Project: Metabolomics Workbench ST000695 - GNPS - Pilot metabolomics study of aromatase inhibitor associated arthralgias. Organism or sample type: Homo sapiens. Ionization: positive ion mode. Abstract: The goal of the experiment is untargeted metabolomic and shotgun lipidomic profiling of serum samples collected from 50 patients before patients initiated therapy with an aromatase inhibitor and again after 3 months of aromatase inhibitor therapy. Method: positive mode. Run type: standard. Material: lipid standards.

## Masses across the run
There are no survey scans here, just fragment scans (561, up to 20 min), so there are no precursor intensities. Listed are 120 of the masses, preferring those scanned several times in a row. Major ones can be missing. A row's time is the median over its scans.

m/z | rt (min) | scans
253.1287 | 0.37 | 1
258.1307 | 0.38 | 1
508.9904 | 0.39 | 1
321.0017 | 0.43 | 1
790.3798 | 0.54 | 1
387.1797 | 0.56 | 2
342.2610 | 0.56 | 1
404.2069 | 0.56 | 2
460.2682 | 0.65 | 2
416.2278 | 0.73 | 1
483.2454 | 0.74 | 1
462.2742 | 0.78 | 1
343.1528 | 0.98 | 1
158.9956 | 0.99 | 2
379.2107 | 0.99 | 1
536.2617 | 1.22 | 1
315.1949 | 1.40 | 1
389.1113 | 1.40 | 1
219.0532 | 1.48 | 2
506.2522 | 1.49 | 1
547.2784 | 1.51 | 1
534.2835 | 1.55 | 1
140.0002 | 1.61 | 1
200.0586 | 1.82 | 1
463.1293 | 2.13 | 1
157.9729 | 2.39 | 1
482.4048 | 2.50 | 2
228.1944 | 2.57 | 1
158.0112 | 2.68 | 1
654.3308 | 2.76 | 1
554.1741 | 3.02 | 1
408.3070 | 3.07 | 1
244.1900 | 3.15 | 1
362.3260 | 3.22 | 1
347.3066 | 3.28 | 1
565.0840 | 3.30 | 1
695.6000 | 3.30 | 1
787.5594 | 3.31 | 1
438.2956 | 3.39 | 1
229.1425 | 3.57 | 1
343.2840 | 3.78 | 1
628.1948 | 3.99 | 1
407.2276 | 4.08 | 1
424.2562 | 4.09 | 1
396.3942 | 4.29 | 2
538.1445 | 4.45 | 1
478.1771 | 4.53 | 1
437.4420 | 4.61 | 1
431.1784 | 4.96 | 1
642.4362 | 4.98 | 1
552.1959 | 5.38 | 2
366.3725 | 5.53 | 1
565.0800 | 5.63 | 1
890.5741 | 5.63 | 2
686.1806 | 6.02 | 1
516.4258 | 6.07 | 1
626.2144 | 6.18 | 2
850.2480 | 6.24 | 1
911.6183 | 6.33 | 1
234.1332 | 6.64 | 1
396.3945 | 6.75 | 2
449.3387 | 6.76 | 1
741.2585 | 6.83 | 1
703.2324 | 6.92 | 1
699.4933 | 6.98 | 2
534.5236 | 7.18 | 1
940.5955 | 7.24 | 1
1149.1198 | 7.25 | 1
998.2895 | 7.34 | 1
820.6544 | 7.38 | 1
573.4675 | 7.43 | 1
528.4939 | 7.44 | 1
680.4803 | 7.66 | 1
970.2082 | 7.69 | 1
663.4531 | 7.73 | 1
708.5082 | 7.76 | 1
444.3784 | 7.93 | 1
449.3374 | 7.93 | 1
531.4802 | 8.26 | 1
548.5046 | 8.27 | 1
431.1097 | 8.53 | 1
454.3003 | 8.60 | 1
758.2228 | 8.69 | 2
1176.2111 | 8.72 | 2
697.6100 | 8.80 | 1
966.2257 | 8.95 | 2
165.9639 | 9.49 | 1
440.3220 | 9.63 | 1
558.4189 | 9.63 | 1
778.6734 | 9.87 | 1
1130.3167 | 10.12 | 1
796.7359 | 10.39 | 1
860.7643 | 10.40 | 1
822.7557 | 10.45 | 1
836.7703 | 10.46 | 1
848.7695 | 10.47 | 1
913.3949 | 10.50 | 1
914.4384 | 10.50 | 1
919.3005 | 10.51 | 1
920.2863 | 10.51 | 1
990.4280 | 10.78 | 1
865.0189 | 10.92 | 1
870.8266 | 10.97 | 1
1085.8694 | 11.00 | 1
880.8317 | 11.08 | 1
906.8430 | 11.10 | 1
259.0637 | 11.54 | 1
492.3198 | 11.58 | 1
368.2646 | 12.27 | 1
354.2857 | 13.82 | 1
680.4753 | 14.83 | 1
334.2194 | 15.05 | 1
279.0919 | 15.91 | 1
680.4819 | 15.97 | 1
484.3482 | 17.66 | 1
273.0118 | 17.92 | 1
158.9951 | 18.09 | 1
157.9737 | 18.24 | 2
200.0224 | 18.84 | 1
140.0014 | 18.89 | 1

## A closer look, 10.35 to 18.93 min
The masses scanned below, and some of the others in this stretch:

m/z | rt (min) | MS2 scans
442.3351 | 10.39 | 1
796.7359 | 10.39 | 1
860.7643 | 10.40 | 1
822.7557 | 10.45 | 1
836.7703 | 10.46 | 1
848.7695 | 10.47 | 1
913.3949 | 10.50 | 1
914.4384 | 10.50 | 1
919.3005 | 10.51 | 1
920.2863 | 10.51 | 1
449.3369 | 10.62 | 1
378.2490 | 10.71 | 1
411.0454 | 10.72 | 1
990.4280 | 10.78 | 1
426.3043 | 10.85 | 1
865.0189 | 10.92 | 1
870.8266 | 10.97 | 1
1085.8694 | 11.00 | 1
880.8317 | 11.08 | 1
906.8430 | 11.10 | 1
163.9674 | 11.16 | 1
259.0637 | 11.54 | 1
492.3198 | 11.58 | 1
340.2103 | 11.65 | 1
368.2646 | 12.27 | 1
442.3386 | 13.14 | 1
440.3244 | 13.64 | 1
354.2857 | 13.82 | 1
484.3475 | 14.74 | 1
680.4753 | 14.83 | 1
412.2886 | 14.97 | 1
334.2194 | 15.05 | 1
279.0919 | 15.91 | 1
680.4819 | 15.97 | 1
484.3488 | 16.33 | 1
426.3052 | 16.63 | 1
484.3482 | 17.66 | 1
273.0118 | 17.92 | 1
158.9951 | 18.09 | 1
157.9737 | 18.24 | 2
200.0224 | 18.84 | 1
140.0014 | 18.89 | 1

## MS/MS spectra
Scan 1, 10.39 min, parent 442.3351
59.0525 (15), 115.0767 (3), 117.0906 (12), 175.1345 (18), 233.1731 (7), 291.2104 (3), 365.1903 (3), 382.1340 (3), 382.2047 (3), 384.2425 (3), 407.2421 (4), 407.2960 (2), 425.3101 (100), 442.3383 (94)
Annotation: [M+NH4]+ of C21H44O8; probably PPG (7), CC(O)COC(C)COC(C)COC(C)COC(C)COC(C)COC(C)CO or a near isomer. (p = 0.76). Class: Organooxygen compounds.
Candidates for C21H44O8 [M+NH4]+, with the chance of each:
- PPG (7), CC(O)COC(C)COC(C)COC(C)COC(C)COC(C)COC(C)CO (20%)
- CC(O)COCC(C)OCC(C)OCC(C)OCC(C)OCC(C)OCC(C)O (7%)
- OCCCOCCCOCCCOCCCOCCCOCCCOCCCO (6%)
- none of these (67%)
Peak formulas, by exact mass:
- 442.3383: C21H48NO8+ (precursor)
- 425.3101: C21H45O8+ (NH3 lost)
- 233.1731: C12H25O4+
- 175.1345: C9H19O3+
- 117.0906: C6H13O2+

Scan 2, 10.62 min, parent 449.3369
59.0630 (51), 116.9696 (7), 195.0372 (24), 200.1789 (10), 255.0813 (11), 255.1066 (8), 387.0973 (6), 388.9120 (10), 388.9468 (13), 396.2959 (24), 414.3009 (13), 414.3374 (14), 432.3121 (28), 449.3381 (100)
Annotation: Losses from the precursor: NH3 to 432.3121, H2O + NH3 to 414.3009.

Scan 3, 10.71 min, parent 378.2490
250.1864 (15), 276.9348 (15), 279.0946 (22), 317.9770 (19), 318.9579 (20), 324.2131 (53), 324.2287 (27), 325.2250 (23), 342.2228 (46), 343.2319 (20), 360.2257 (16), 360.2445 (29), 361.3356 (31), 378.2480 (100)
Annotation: Best ion formula, uncertain: C18H36NO7+.

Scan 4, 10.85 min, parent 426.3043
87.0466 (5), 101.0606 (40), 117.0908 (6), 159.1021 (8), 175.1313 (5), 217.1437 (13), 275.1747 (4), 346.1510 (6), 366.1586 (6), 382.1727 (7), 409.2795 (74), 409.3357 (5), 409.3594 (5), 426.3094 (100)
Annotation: Best ion formula, uncertain: C20H44NO8+. (p = 0.57).
Candidates for C20H40O8 [M+NH4]+, with the chance of each:
- CC(=O)OCC(C)OCC(C)OCC(C)OCC(C)OCC(C)OCC(C)O (in silico) (11%)
- none of these (89%)
Peak formulas, by exact mass:
- 426.3094: C20H44NO8+ (precursor)
- 409.2795: C20H41O8+ (NH3 lost)
- 217.1437: C11H21O4+
- 175.1313: C9H19O3+
- 159.1021: C8H15O3+
- 117.0908: C6H13O2+
- 101.0606: C5H9O2+

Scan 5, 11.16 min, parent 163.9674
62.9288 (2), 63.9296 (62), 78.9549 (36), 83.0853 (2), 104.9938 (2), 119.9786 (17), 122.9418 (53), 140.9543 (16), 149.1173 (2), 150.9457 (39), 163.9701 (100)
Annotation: Likely inorganic or metal-containing ion. (p = 0.80)

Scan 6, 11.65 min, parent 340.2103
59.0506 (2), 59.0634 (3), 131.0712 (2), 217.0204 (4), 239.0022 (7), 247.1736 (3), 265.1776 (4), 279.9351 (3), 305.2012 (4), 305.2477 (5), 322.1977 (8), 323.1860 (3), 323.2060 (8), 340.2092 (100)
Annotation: Losses from the precursor: NH3 to 323.1860, C2H5NO2 to 265.1776. By mass alone: 59.0506 C3H7O+.

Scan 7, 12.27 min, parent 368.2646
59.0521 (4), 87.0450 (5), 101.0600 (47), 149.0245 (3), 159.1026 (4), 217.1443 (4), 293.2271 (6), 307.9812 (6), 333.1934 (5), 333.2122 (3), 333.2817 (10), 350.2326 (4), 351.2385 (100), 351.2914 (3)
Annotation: Ranked ion formulas (unconfirmed): C17H38NO7+, score 0.53. The first would be C17H34O7 as [M+NH4]+. Assuming C17H38NO7+: peaks explained: 351.2385 C17H35O7+, 101.0600 C5H9O2+, 87.0450 C4H7O2+. Losses from the precursor: NH3 to 351.2385.

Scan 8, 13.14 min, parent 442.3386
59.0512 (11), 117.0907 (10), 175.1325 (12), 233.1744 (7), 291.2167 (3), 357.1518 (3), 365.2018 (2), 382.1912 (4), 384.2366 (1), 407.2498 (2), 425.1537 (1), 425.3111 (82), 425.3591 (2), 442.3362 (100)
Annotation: [M+NH4]+ of C21H44O8; probably PPG (7), CC(O)COC(C)COC(C)COC(C)COC(C)COC(C)COC(C)CO or a near isomer. (p = 0.77). Class: Organooxygen compounds.
Candidates for C21H44O8 [M+NH4]+, with the chance of each:
- PPG (7), CC(O)COC(C)COC(C)COC(C)COC(C)COC(C)COC(C)CO (21%)
- CC(O)COCC(C)OCC(C)OCC(C)OCC(C)OCC(C)OCC(C)O (7%)
- OCCCOCCCOCCCOCCCOCCCOCCCOCCCO (6%)
- none of these (66%)
Peak formulas, by exact mass:
- 442.3362: C21H48NO8+ (precursor)
- 425.3111: C21H45O8+ (NH3 lost)
- 233.1744: C12H25O4+
- 175.1325: C9H19O3+
- 117.0907: C6H13O2+

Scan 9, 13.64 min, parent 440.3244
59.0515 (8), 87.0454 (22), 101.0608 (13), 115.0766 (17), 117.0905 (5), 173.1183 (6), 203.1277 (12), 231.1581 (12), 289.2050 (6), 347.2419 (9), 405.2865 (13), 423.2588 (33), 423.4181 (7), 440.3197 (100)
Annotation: Losses from the precursor: H2O + NH3 to 405.2865. By mass alone: 115.0766 C6H11O2+, 101.0608 C5H9O2+, 87.0454 C4H7O2+.

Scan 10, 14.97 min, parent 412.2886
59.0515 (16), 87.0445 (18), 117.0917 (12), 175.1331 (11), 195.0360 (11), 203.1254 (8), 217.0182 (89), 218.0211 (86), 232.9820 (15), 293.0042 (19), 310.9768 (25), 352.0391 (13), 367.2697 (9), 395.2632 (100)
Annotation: Losses from the precursor: NH3 to 395.2632. By mass alone: 87.0445 C4H7O2+.

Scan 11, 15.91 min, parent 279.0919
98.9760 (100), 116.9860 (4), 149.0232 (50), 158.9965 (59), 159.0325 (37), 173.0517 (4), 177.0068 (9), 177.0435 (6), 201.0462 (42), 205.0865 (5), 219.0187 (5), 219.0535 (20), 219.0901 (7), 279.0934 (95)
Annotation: Likely metal adduct ion. (p = 0.56)

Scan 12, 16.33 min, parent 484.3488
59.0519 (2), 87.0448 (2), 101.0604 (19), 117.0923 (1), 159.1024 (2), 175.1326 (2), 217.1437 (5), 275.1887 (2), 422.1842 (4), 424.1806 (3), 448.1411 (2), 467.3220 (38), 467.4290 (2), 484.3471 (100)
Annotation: Ranked ion formulas (unconfirmed): C23H50NO9+, score 0.48. Losses from the precursor: NH3 to 467.3220.

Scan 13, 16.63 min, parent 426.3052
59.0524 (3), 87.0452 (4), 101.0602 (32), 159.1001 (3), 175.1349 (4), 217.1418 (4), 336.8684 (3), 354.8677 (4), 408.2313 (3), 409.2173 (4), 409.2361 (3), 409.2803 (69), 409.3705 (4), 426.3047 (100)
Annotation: Best ion formula, uncertain: C20H44NO8+. (p = 0.57).
Candidates for C20H40O8 [M+NH4]+, with the chance of each:
- CC(=O)OCC(C)OCC(C)OCC(C)OCC(C)OCC(C)OCC(C)O (in silico) (11%)
- none of these (89%)
Peak formulas, by exact mass:
- 426.3047: C20H44NO8+ (precursor)
- 409.2803: C20H41O8+ (NH3 lost)
- 217.1418: C11H21O4+
- 159.1001: C8H15O3+
- 101.0602: C5H9O2+
- 87.0452: C4H7O2+

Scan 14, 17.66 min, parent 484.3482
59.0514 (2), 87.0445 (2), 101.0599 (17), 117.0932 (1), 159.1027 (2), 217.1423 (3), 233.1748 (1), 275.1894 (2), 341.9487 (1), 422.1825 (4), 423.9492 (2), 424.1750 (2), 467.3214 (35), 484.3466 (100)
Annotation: Losses from the precursor: NH3 to 467.3214. By mass alone: 87.0445 C4H7O2+.

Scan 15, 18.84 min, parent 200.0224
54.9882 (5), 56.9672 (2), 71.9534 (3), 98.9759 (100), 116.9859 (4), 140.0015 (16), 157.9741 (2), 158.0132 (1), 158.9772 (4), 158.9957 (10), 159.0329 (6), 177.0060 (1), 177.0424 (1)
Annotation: Reads as calcium adduct ion (CaC6H10NO4+). (p = 0.80)

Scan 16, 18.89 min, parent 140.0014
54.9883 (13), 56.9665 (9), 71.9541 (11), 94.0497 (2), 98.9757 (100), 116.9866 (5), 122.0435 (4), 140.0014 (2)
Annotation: Likely inorganic or metal-containing ion. (p = 0.80)

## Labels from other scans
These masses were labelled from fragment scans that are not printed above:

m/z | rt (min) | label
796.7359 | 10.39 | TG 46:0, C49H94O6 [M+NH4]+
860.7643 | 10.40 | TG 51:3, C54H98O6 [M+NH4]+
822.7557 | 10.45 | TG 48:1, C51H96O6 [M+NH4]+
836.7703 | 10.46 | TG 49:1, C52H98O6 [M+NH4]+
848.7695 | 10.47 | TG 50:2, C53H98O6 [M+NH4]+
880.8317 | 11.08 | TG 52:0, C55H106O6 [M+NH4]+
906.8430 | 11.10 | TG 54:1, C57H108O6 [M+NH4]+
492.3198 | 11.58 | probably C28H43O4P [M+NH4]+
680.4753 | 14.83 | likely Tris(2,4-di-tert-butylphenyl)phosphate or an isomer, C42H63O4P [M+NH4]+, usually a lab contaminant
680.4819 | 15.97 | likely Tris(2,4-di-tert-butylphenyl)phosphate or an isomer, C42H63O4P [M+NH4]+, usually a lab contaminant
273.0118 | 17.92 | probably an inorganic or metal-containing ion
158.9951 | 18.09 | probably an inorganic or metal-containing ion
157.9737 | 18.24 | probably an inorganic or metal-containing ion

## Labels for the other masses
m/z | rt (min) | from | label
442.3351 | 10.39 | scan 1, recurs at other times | likely PPG (7) or an isomer, C21H44O8 [M+NH4]+, usually a lab contaminant (perhaps background, or a peak's tail)
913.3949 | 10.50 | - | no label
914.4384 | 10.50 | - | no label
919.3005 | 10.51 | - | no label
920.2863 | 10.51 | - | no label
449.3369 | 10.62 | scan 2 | no label
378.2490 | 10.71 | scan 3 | tentatively C18H36NO7+
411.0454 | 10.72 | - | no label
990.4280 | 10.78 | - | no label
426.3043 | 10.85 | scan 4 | tentatively C20H44NO8+
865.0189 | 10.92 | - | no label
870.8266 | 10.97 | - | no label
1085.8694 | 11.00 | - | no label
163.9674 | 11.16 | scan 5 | probably an inorganic or metal-containing ion
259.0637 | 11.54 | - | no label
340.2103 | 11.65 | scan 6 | no label
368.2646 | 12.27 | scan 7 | no label
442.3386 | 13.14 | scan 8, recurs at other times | likely PPG (7) or an isomer, C21H44O8 [M+NH4]+, usually a lab contaminant (perhaps background, or a peak's tail)
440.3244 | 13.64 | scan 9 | no label
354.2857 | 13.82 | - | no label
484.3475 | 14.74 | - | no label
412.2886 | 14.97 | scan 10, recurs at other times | no label (perhaps background, or a peak's tail)
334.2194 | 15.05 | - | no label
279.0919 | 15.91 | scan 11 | probably a metal adduct ion
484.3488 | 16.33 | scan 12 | no label
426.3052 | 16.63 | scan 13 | tentatively C20H44NO8+
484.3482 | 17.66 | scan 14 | no label
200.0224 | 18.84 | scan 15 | probably a calcium adduct ion
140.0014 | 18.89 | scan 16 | probably an inorganic or metal-containing ion